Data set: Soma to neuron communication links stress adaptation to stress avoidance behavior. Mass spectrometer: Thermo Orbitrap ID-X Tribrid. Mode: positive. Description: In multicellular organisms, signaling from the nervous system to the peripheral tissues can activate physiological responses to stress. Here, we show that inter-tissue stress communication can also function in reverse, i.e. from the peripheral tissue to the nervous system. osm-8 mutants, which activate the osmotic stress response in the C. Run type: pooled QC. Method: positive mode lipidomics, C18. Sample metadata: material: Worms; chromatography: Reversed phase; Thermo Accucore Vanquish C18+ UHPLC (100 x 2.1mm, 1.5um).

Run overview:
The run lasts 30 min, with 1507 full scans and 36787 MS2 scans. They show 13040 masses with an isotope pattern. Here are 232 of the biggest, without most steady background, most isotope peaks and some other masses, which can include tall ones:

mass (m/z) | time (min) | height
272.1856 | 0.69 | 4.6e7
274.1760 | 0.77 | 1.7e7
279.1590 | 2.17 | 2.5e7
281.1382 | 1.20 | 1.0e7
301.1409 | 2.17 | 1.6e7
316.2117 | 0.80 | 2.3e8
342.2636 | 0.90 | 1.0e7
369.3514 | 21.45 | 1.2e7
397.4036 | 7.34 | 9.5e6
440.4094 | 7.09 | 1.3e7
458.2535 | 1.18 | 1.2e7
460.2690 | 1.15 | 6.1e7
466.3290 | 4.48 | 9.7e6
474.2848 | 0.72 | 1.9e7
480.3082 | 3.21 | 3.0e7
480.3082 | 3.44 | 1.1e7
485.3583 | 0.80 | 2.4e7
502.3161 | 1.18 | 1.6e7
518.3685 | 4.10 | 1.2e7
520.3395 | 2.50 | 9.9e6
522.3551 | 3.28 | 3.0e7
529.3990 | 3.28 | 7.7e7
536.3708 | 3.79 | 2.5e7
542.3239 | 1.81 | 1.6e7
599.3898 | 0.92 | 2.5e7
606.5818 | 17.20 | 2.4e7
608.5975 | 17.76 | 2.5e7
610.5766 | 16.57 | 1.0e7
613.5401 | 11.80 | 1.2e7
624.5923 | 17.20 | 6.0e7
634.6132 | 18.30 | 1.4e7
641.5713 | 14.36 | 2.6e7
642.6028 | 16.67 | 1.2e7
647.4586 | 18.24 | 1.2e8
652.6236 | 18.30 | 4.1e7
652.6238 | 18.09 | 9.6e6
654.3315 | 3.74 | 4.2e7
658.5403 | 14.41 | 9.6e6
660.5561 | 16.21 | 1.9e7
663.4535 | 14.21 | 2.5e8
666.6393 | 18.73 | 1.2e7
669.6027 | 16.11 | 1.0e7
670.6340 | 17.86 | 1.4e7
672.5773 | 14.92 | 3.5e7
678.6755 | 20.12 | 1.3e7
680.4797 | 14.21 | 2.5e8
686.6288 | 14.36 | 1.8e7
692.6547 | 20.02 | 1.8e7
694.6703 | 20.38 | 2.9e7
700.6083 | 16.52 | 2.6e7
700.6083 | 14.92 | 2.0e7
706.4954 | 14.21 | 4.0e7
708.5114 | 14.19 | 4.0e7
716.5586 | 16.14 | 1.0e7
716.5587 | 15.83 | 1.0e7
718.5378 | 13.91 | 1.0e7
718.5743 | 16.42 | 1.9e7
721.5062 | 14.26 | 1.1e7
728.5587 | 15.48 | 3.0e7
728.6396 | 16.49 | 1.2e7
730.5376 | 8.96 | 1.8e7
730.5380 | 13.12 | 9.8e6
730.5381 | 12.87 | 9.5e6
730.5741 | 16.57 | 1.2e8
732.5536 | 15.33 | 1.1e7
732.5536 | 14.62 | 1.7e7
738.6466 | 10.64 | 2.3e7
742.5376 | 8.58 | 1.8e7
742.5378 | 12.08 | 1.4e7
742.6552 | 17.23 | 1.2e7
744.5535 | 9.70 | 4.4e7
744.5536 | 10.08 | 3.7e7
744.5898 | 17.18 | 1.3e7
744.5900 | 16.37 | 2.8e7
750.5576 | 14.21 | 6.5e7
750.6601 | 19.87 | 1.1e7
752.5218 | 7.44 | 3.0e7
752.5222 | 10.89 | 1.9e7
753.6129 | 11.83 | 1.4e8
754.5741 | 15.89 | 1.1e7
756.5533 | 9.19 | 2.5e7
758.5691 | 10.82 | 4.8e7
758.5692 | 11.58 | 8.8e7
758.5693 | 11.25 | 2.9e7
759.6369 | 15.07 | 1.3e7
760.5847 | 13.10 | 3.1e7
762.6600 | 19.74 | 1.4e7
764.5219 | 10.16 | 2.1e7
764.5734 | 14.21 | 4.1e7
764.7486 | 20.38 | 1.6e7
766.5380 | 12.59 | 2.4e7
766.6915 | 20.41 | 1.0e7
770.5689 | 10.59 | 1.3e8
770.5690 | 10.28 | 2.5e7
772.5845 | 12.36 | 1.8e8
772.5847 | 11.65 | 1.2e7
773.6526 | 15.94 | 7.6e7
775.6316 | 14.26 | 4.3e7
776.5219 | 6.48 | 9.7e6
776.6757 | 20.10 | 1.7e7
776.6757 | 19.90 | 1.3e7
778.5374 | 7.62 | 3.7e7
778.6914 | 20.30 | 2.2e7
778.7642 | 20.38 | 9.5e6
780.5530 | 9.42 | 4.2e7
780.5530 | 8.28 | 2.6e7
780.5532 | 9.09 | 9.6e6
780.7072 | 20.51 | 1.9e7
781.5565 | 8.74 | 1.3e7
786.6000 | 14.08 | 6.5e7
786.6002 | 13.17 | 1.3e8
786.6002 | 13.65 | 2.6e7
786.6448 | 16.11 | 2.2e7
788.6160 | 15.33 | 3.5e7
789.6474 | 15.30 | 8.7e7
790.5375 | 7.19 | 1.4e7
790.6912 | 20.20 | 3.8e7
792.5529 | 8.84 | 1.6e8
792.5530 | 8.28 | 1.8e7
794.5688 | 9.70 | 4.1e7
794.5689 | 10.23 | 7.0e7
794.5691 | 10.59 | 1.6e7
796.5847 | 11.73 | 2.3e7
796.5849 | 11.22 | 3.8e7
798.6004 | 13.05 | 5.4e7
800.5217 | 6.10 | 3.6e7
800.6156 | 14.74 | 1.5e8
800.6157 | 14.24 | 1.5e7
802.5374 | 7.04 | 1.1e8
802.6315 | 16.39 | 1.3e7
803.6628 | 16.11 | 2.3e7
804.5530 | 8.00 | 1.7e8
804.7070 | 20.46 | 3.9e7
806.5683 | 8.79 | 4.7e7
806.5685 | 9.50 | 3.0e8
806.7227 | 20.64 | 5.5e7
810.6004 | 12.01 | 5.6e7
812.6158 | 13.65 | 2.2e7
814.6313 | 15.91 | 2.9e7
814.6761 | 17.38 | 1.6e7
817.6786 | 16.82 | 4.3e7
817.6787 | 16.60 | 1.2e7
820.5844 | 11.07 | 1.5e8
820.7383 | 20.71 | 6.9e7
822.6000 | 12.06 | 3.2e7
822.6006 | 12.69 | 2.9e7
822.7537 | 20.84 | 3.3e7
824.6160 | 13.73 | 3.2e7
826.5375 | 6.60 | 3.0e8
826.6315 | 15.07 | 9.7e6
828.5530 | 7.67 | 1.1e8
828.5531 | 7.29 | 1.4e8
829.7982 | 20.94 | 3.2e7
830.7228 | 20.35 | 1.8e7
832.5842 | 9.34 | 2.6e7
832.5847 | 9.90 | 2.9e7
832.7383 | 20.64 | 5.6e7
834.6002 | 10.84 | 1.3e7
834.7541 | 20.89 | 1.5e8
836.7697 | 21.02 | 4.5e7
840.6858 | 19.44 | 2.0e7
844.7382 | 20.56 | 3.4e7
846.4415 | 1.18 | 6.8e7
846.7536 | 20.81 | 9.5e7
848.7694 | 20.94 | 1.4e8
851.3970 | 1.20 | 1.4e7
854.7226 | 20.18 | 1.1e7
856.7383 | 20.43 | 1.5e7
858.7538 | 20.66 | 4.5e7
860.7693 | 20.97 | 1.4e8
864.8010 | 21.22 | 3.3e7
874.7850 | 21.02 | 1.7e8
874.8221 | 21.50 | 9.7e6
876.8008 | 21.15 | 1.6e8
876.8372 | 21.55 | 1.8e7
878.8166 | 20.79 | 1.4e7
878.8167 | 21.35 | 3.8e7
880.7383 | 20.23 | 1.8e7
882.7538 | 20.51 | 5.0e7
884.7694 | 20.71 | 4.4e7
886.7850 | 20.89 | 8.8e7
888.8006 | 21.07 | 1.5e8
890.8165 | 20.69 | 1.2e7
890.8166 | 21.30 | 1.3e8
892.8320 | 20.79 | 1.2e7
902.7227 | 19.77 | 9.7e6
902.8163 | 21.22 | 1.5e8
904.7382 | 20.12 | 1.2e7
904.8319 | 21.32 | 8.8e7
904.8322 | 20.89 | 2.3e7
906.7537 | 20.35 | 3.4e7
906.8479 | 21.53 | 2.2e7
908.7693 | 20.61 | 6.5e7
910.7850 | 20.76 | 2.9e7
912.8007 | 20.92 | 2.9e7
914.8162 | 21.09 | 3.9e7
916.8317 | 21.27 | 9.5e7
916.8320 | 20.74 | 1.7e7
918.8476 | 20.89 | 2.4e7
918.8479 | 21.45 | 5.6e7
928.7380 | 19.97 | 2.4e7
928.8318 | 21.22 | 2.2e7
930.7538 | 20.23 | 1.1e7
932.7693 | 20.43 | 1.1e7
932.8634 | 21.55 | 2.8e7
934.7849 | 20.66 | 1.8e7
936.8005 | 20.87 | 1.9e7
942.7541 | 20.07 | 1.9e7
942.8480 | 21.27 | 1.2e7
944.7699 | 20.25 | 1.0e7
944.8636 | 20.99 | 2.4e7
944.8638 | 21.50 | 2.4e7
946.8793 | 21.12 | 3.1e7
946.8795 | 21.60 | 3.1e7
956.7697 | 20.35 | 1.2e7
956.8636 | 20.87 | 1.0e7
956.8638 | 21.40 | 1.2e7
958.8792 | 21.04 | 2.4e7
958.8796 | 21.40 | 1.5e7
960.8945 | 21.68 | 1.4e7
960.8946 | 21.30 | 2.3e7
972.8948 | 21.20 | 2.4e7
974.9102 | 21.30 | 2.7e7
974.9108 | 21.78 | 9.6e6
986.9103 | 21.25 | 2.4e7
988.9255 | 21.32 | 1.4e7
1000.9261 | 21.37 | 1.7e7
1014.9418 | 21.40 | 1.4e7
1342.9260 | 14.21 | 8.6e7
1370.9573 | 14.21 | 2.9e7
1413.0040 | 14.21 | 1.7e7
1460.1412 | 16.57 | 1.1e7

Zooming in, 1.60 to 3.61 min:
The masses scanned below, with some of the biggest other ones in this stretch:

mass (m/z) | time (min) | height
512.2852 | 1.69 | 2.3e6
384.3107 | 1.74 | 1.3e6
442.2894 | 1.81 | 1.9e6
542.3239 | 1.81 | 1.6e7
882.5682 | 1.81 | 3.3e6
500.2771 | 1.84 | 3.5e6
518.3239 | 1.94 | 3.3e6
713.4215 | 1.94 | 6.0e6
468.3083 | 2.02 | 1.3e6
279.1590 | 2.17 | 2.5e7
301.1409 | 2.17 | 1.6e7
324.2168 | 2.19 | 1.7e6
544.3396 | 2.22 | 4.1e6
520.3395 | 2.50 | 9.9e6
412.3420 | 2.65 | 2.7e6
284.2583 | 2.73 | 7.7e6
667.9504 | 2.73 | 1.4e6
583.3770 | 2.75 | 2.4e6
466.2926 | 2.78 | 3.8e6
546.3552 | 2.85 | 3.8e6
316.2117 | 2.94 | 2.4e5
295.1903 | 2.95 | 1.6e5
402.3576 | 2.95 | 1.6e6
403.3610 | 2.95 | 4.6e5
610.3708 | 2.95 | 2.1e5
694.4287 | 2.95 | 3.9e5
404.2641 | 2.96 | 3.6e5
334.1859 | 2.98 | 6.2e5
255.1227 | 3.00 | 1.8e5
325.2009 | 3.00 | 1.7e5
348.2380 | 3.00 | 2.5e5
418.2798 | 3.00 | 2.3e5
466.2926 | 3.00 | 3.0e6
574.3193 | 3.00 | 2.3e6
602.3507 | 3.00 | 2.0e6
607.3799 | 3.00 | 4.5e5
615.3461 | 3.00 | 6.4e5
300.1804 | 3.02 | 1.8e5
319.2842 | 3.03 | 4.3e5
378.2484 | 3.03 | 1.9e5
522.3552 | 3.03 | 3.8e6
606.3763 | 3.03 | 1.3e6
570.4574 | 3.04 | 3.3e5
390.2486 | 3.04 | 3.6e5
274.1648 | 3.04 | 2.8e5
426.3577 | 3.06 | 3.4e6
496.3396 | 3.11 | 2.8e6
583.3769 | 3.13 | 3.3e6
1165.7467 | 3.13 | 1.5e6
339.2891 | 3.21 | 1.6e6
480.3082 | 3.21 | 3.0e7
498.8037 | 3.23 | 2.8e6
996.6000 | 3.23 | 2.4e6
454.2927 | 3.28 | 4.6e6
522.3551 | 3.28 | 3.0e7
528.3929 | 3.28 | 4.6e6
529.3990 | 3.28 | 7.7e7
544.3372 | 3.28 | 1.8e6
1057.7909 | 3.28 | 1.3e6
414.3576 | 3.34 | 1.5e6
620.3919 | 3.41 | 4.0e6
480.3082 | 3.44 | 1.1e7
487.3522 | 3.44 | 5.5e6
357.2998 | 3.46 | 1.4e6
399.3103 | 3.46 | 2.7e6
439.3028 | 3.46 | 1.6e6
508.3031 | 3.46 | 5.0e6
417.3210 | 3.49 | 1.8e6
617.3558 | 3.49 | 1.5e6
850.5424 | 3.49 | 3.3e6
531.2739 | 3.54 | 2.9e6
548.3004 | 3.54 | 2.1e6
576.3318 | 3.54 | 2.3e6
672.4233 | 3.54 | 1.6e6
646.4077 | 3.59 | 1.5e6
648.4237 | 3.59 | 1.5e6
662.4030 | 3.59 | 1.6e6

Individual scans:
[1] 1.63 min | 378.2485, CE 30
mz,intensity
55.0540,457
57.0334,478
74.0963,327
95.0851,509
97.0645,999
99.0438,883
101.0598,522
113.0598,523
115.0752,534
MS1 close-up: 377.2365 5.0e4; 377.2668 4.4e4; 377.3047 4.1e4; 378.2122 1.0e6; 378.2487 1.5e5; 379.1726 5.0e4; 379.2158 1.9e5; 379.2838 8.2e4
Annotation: The ion is C18H36NO7+. Confidence 0.90.
Peak formulas, by exact mass:
  55.0540 C4H7+
  57.0334 C3H5O+
  95.0851 C7H11+
  97.0645 C6H9O+
  99.0438 C5H7O2+
  101.0598 C5H9O2+
  113.0598 C6H9O2+
  115.0752 C6H11O2+

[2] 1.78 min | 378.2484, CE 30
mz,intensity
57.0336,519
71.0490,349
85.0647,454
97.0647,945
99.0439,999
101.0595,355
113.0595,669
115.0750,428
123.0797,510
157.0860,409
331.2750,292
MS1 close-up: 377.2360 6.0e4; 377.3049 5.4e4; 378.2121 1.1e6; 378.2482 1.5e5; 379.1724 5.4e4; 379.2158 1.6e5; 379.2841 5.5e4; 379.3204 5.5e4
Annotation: Ion C18H36NO7+, likely [M+NH4]+ of C18H32O7; structure open. Confidence 0.87. The spectrum may be mixed.
Peak formulas, by exact mass:
  57.0336 C3H5O+
  71.0490 C4H7O+
  85.0647 C5H9O+
  97.0647 C6H9O+
  99.0439 C5H7O2+
  101.0595 C5H9O2+
  113.0595 C6H9O2+
  115.0750 C6H11O2+
  123.0797 C8H11O+
  157.0860 C8H13O3+

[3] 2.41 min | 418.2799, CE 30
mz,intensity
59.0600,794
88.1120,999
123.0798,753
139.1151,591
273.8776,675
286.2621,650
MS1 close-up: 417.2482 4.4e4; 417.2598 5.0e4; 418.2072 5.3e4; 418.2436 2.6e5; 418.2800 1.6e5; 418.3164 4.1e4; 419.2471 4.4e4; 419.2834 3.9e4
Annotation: The ion is C21H40NO7+. A better scan would help confirm this. Much of the strong signal is not assigned to this ion. The spectrum may be mixed.

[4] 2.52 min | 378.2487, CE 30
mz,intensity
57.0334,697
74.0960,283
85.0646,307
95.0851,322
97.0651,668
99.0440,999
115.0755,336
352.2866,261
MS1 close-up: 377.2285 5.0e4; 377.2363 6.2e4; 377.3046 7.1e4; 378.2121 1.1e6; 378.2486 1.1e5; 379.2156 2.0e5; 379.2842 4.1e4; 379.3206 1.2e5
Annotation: The ion is C18H36NO7+. Confidence 0.90.
Peak formulas, by exact mass:
  57.0334 C3H5O+
  85.0646 C5H9O+
  95.0851 C7H11+
  97.0651 C6H9O+
  99.0440 C5H7O2+
  115.0755 C6H11O2+

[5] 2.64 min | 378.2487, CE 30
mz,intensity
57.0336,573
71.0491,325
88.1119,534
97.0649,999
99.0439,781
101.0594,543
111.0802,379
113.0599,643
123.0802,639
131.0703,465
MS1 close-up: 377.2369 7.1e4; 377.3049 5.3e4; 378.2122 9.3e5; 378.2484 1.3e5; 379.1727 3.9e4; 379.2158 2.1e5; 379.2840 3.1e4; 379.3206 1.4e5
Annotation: The ion is C18H36NO7+. Confidence 0.99.
Peak formulas, by exact mass:
  57.0336 C3H5O+
  71.0491 C4H7O+
  97.0649 C6H9O+
  99.0439 C5H7O2+
  101.0594 C5H9O2+
  111.0802 C7H11O+
  113.0599 C6H9O2+
  123.0802 C8H11O+
  131.0703 C6H11O3+

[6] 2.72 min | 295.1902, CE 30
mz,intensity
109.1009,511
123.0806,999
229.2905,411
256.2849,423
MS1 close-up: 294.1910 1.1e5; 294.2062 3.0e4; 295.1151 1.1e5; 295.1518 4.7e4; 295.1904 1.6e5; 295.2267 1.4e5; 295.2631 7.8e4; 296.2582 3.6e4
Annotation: The ion is C17H27O4+. Confidence 0.90.
Peak formulas, by exact mass:
  109.1009 C8H13+
  123.0806 C8H11O+

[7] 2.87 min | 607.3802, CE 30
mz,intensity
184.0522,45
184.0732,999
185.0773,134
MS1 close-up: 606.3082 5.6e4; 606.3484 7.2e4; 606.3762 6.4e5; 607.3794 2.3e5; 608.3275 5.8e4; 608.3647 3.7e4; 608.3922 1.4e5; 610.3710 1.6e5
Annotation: Best ion formula, uncertain: C30H57NO9P+. Confidence 0.86. Likely class: Glycerophospholipids. What was isolated is the M+1 isotope of that ion.

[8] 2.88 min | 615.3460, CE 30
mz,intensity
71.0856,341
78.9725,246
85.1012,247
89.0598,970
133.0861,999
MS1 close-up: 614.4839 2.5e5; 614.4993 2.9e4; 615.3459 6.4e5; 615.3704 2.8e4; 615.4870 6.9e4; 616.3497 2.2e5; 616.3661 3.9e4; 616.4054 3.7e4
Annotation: Low-mass fragments fit 133.0861 C6H13O3+, 89.0598 C4H9O2+, 85.1012 C6H13+, 71.0856 C5H11+. Commonly read as 133.0861 (polyethylene glycol unit), 89.0598 (polyethylene glycol unit), though other structures fit. No formula scored well. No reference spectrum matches.

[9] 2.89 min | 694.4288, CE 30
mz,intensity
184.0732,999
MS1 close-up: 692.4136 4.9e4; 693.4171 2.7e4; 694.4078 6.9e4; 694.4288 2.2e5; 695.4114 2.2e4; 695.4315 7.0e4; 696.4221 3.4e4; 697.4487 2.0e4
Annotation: Best ion formula, uncertain: C34H65NO11P+. This ion alone may not settle the call. Confidence 0.68.
Peak formulas, by exact mass:
  184.0732 C5H15NO4P+

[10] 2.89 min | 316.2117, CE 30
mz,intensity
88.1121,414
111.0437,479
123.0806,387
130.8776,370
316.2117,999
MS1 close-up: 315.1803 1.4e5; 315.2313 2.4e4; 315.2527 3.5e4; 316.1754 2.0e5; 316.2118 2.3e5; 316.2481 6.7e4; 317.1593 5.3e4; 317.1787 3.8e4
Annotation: Best ion formula, uncertain: C16H30NO5+. Confidence 0.90. The spectrum may be mixed.
Peak formulas, by exact mass:
  88.1121 C5H14N+
  111.0437 C6H7O2+
  123.0806 C8H11O+
  316.2117 C16H30NO5+ (precursor)

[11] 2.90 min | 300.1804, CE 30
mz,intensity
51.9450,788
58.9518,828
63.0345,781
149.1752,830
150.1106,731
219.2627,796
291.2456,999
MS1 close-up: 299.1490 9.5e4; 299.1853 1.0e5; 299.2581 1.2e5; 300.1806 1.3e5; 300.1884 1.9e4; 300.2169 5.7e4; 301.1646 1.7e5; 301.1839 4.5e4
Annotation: Best ion formula, uncertain: C15H26NO5+. A better scan would help confirm this. Much of the strong signal is not assigned to this ion.

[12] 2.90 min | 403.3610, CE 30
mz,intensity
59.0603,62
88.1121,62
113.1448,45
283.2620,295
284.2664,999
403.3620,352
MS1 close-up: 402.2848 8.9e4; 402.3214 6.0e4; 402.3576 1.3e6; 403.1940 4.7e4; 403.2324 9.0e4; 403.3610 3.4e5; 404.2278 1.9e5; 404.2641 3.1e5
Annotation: Best ion formula, uncertain: C23H48NO4+. What was isolated is the M+1 isotope of that ion.

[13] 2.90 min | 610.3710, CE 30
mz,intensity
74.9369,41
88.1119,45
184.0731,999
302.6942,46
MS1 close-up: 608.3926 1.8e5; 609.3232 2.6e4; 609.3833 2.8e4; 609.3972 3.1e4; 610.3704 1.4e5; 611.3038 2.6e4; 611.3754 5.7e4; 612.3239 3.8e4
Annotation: Likely the lipid PC 21:1;O2 (C29H56NO10P, [M+H]+). Confidence 0.75.
Peak formulas, by exact mass:
  88.1119 C5H14N+
  184.0731 C5H15NO4P+

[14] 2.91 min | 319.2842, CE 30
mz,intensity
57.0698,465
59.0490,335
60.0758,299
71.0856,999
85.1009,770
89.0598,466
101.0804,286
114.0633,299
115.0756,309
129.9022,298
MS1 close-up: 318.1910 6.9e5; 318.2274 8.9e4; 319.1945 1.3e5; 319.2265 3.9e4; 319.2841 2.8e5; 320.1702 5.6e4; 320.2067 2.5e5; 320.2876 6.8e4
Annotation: Ion C18H39O4+, likely [M+H]+ of C18H38O4; structure open. Confidence 0.87.
Chance of each structure for C18H38O4 [M+H]+:
  Triethylene Glycol Monododecyl Ether, CCCCCCCCCCCCOCCOCCOCCO 23%
  1-[2-[2-(2-butoxyethoxy)ethoxy]ethoxy]octane, CCCCCCCCOCCOCCOCCOCCCC 3%
  other 74%
Peak formulas, by exact mass:
  57.0698 C4H9+
  59.0490 C3H7O+
  71.0856 C5H11+
  85.1009 C6H13+
  115.0756 C6H11O2+

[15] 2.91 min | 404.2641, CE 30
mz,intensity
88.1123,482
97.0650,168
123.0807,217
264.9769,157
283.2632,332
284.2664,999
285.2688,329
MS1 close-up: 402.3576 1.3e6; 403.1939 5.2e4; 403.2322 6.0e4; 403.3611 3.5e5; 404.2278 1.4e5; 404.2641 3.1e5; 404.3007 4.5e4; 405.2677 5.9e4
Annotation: Best ion formula, uncertain: C20H38NO7+. A better scan would help confirm this.

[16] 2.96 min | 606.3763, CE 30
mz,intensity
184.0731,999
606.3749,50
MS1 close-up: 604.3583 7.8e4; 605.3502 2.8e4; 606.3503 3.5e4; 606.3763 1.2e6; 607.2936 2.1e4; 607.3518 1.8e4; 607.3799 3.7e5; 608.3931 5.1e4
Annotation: A weak lead: PC 22:2;O, C30H56NO9P, [M+H]+. Confidence 0.56.
Peak formulas, by exact mass:
  184.0731 C5H15NO4P+
  606.3749 C30H57NO9P+ (precursor)

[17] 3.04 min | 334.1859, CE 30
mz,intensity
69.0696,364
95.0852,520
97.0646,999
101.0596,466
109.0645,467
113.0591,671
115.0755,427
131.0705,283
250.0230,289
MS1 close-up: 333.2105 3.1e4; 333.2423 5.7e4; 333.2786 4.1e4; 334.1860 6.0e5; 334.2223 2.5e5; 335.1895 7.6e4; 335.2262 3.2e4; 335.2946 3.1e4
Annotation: The ion is C15H28NO7+. Confidence 0.97.
Peak formulas, by exact mass:
  69.0696 C5H9+
  95.0852 C7H11+
  97.0646 C6H9O+
  101.0596 C5H9O2+
  109.0645 C7H9O+
  113.0591 C6H9O2+
  115.0755 C6H11O2+
  131.0705 C6H11O3+

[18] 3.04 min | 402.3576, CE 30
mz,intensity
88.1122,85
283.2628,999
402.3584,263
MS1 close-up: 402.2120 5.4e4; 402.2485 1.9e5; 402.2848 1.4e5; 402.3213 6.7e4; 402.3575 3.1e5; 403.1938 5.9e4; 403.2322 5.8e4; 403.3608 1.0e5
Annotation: Best ion formula, uncertain: C23H48NO4+. A better scan would help confirm this. Confidence 0.90. The spectrum may be mixed.
Peak formulas, by exact mass:
  88.1122 C5H14N+
  283.2628 C18H35O2+
  402.3584 C23H48NO4+ (precursor)

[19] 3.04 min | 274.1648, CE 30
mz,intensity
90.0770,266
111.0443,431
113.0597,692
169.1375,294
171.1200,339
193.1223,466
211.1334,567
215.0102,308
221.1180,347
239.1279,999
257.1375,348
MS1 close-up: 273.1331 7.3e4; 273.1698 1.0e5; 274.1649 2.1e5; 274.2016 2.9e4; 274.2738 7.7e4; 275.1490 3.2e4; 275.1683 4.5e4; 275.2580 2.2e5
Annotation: Ion C13H24NO5+, likely [M+NH4]+ of C13H20O5; structure open. Confidence 0.95.
Peak formulas, by exact mass:
  111.0443 C6H7O2+
  113.0597 C6H9O2+
  193.1223 C12H17O2+
  211.1334 C12H19O3+ (loss of CH5NO2)
  239.1279 C13H19O4+ (loss of H2O + NH3)
  257.1375 C13H21O5+ (loss of NH3)

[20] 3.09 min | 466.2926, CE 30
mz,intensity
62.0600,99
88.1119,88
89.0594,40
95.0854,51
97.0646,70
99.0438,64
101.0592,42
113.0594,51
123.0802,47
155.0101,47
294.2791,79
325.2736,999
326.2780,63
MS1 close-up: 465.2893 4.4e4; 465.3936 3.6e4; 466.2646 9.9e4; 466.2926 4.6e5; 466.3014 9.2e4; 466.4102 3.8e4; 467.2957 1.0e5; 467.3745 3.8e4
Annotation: lysophosphatidylethanolamine; LPE 17:1; C22H44NO7P; [M+H]+.
Peak formulas, by exact mass:
  62.0600 C2H8NO+
  88.1119 C5H14N+
  89.0594 C4H9O2+
  95.0854 C7H11+
  97.0646 C6H9O+
  99.0438 C5H7O2+
  101.0592 C5H9O2+
  113.0594 C6H9O2+
  123.0802 C8H11O+
  155.0101 C3H8O5P+
  294.2791 C19H36NO+
  325.2736 C20H37O3+

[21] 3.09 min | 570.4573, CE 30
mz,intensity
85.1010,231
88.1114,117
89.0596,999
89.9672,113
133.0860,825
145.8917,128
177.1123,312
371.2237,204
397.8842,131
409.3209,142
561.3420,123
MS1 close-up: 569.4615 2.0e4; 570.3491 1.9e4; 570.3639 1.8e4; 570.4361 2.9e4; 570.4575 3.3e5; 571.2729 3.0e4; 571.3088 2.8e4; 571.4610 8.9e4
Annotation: Ion C29H64NO9+, likely [M+NH4]+ of C29H60O9; structure open. Confidence 0.92. Likely class: Organooxygen compounds.
Chance of each structure for C29H60O9 [M+NH4]+:
  CCCCCCCCCCCC(C)OCCOCCOCCOCCOCCOCCOCCOCCO 26%
  CCCCCCCCCCCCCOCCOCCOCCOCCOCCOCCOCCOCCO 14%
  CCCCCCCCCCC(CC)OCCOCCOCCOCCOCCOCCOCCOCCO (in silico) 4%
  CCCCCCC(CCCCCC)OCCOCCOCCOCCOCCOCCOCCOCCO (in silico) 3%
  other 53%
Peak formulas, by exact mass:
  85.1010 C6H13+
  89.0596 C4H9O2+
  133.0860 C6H13O3+
  177.1123 C8H17O4+

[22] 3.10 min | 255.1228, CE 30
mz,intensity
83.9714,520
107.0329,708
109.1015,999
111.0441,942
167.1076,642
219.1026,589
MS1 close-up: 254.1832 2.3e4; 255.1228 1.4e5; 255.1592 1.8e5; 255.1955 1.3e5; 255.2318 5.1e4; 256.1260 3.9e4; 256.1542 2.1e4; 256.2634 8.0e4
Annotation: Best ion formula, uncertain: C13H19O5+. This ion alone may not settle the call. Confidence 0.88. The spectrum may be mixed.
Peak formulas, by exact mass:
  107.0329 C3H7O4+
  109.1015 C8H13+
  111.0441 C6H7O2+

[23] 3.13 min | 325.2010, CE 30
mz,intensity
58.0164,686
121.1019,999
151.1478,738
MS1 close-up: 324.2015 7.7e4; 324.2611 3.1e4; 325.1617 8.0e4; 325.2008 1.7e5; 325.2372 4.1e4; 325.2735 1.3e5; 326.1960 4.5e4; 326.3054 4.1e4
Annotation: The ion is C18H29O5+. A better scan would help confirm this. Confidence 0.95. The spectrum may be mixed.
Peak formulas, by exact mass:
  121.1019 C9H13+
  151.1478 C11H19+

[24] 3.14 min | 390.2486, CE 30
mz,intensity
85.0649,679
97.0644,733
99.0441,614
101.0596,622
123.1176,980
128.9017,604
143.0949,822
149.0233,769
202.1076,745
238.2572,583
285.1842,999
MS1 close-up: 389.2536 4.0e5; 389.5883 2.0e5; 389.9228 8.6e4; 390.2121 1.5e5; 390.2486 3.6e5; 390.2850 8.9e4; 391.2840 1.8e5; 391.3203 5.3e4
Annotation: Best ion formula, uncertain: C19H36NO7+. A better scan would help confirm this. Confidence 0.73. The spectrum may be mixed.
Peak formulas, by exact mass:
  85.0649 C5H9O+
  97.0644 C6H9O+
  99.0441 C5H7O2+
  101.0596 C5H9O2+
  149.0233 C8H5O3+
  202.1076 C9H16NO4+

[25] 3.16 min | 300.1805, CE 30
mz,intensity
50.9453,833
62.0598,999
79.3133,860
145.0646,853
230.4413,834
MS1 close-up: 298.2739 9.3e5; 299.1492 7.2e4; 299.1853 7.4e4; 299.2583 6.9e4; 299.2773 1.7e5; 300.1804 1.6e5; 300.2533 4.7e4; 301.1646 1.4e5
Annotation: Best ion formula, uncertain: C15H26NO5+. Much of the strong signal is not assigned to this ion.

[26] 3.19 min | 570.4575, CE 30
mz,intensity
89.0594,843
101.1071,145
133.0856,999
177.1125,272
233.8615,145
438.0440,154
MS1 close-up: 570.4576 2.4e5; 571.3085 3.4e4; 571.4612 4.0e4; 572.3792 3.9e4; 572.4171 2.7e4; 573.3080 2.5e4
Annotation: Ion C29H64NO9+, likely [M+NH4]+ of C29H60O9; structure open. Confidence 0.92.
Chance of each structure for C29H60O9 [M+NH4]+:
  CCCCCCCCCCCC(C)OCCOCCOCCOCCOCCOCCOCCOCCO 26%
  CCCCCCCCCCCCCOCCOCCOCCOCCOCCOCCOCCOCCO 14%
  CCCCCCCCCCC(CC)OCCOCCOCCOCCOCCOCCOCCOCCO (in silico) 4%
  CCCCCCC(CCCCCC)OCCOCCOCCOCCOCCOCCOCCOCCO (in silico) 3%
  other 53%
Peak formulas, by exact mass:
  89.0594 C4H9O2+
  133.0856 C6H13O3+
  177.1125 C8H17O4+

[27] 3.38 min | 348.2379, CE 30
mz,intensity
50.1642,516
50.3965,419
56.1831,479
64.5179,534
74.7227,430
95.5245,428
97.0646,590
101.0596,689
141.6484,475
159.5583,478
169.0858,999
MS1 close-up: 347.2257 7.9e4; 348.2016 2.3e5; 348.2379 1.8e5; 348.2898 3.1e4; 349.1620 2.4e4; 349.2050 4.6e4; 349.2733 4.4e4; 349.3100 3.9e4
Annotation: Best ion formula, uncertain: C17H34NO6+. Much of the strong signal is not assigned to this ion. The spectrum may be mixed.

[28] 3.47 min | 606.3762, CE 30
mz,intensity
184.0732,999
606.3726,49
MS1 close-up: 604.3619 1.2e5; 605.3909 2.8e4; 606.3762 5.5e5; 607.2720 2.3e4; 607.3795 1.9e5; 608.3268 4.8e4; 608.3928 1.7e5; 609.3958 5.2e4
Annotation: Best ion formula, uncertain: C30H57NO9P+. Confidence 0.79.
Peak formulas, by exact mass:
  184.0732 C5H15NO4P+
  606.3726 C30H57NO9P+ (precursor)

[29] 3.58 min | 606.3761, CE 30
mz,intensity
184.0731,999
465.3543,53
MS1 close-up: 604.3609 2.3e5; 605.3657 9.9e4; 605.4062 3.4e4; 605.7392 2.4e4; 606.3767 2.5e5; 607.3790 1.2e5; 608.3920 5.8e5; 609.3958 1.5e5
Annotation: Best ion formula, uncertain: C30H57NO9P+. Confidence 0.77.
Peak formulas, by exact mass:
  184.0731 C5H15NO4P+

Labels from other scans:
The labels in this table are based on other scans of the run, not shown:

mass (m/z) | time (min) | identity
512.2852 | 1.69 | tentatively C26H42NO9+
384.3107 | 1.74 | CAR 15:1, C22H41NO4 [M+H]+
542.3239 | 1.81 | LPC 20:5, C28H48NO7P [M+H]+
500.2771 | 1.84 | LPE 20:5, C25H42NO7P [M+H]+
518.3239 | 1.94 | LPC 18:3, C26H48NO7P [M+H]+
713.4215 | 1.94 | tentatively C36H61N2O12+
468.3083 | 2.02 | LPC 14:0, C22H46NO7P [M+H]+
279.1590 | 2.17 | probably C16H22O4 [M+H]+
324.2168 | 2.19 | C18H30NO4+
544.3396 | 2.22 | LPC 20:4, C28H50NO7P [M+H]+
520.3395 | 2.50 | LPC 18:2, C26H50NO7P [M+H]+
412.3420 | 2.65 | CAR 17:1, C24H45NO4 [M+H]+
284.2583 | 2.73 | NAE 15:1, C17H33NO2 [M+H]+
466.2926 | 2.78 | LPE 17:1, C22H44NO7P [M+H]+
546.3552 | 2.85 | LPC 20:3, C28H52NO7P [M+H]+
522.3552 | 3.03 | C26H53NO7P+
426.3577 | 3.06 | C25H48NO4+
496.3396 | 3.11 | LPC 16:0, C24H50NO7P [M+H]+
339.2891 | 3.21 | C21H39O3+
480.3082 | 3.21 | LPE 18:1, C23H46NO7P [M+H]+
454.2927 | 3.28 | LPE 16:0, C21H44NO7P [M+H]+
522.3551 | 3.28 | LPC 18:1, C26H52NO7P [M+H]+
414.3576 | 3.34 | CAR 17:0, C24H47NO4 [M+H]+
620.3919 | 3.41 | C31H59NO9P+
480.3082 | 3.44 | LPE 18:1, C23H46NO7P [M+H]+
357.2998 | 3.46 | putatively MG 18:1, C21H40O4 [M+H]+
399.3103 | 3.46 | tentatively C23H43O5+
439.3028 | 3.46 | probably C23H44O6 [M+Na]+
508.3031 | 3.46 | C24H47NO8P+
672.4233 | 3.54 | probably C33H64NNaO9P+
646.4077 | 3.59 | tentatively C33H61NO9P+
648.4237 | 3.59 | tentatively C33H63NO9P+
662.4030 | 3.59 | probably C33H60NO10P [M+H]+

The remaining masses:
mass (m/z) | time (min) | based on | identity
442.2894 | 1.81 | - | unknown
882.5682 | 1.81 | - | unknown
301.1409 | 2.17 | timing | probably [M+Na]+ of the molecule that gives 279.1590 (C16H22O4)
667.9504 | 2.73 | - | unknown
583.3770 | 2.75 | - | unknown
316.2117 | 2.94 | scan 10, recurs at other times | tentatively C16H30NO5+ (the spectrum may be mixed) (perhaps background, or a peak's tail)
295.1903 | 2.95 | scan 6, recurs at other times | C17H27O4+ (perhaps background, or a peak's tail)
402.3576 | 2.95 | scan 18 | tentatively C23H48NO4+ (the spectrum may be mixed)
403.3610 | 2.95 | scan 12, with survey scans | probably an isotope peak of 402.3576
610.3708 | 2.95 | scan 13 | likely PC 21:1;O2, C29H56NO10P [M+H]+
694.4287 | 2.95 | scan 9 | tentatively C34H65NO11P+
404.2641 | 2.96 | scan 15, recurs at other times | tentatively C20H38NO7+ (perhaps background, or a peak's tail)
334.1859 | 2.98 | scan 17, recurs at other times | C15H28NO7+ (perhaps background, or a peak's tail)
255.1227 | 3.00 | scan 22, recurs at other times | tentatively C13H19O5+ (the spectrum may be mixed) (perhaps background, or a peak's tail)
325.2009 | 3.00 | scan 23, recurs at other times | probably C18H29O5+ (the spectrum may be mixed) (perhaps background, or a peak's tail)
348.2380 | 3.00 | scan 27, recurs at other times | tentatively C17H34NO6+ (the spectrum may be mixed) (perhaps background, or a peak's tail)
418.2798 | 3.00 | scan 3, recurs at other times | probably C21H40NO7+ (the spectrum may be mixed) (perhaps background, or a peak's tail)
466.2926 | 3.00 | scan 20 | LPE 17:1, C22H44NO7P [M+H]+
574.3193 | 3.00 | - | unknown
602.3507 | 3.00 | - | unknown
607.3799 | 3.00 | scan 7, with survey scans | probably an isotope peak of 606.3763
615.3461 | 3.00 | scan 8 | unknown
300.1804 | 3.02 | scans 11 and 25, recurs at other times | tentatively C15H26NO5+ (the spectrum may be mixed) (perhaps background, or a peak's tail)
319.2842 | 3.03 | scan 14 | probably C18H38O4 [M+H]+
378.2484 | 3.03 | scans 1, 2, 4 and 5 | probably C18H32O7 [M+NH4]+ (the spectrum may be mixed)
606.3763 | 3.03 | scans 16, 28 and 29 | tentatively PC 22:2;O, C30H56NO9P [M+H]+
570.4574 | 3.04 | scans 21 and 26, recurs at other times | probably C29H60O9 [M+NH4]+ (perhaps background, or a peak's tail)
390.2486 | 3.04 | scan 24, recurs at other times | tentatively C19H36NO7+ (the spectrum may be mixed) (perhaps background, or a peak's tail)
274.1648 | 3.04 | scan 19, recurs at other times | probably C13H20O5 [M+NH4]+ (perhaps background, or a peak's tail)
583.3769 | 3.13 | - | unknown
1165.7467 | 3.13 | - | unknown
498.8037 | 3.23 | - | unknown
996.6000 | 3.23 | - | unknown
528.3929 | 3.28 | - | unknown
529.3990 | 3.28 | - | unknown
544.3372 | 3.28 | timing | probably [M+Na]+ of the molecule that gives 522.3551 (LPC 18:1)
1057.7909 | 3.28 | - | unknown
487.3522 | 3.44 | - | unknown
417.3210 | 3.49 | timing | probably [M+H]+ of the molecule that gives 439.3028 (C23H44O6)
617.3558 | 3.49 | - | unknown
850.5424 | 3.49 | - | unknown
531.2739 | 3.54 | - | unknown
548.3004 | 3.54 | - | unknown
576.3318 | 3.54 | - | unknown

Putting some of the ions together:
- At 2.17 min, 2 masses probably come from one molecule, C16H22O4: 279.1590 [M+H]+ and 301.1409 [M+Na]+.
- At 3.28 min, 2 masses probably come from one molecule, LPC 18:1 (C26H52NO7P): 522.3551 [M+H]+ and 544.3372 [M+Na]+.
- At 3.46 min, 2 masses probably come from one molecule, C23H44O6: 439.3028 [M+Na]+ and 417.3210 [M+H]+.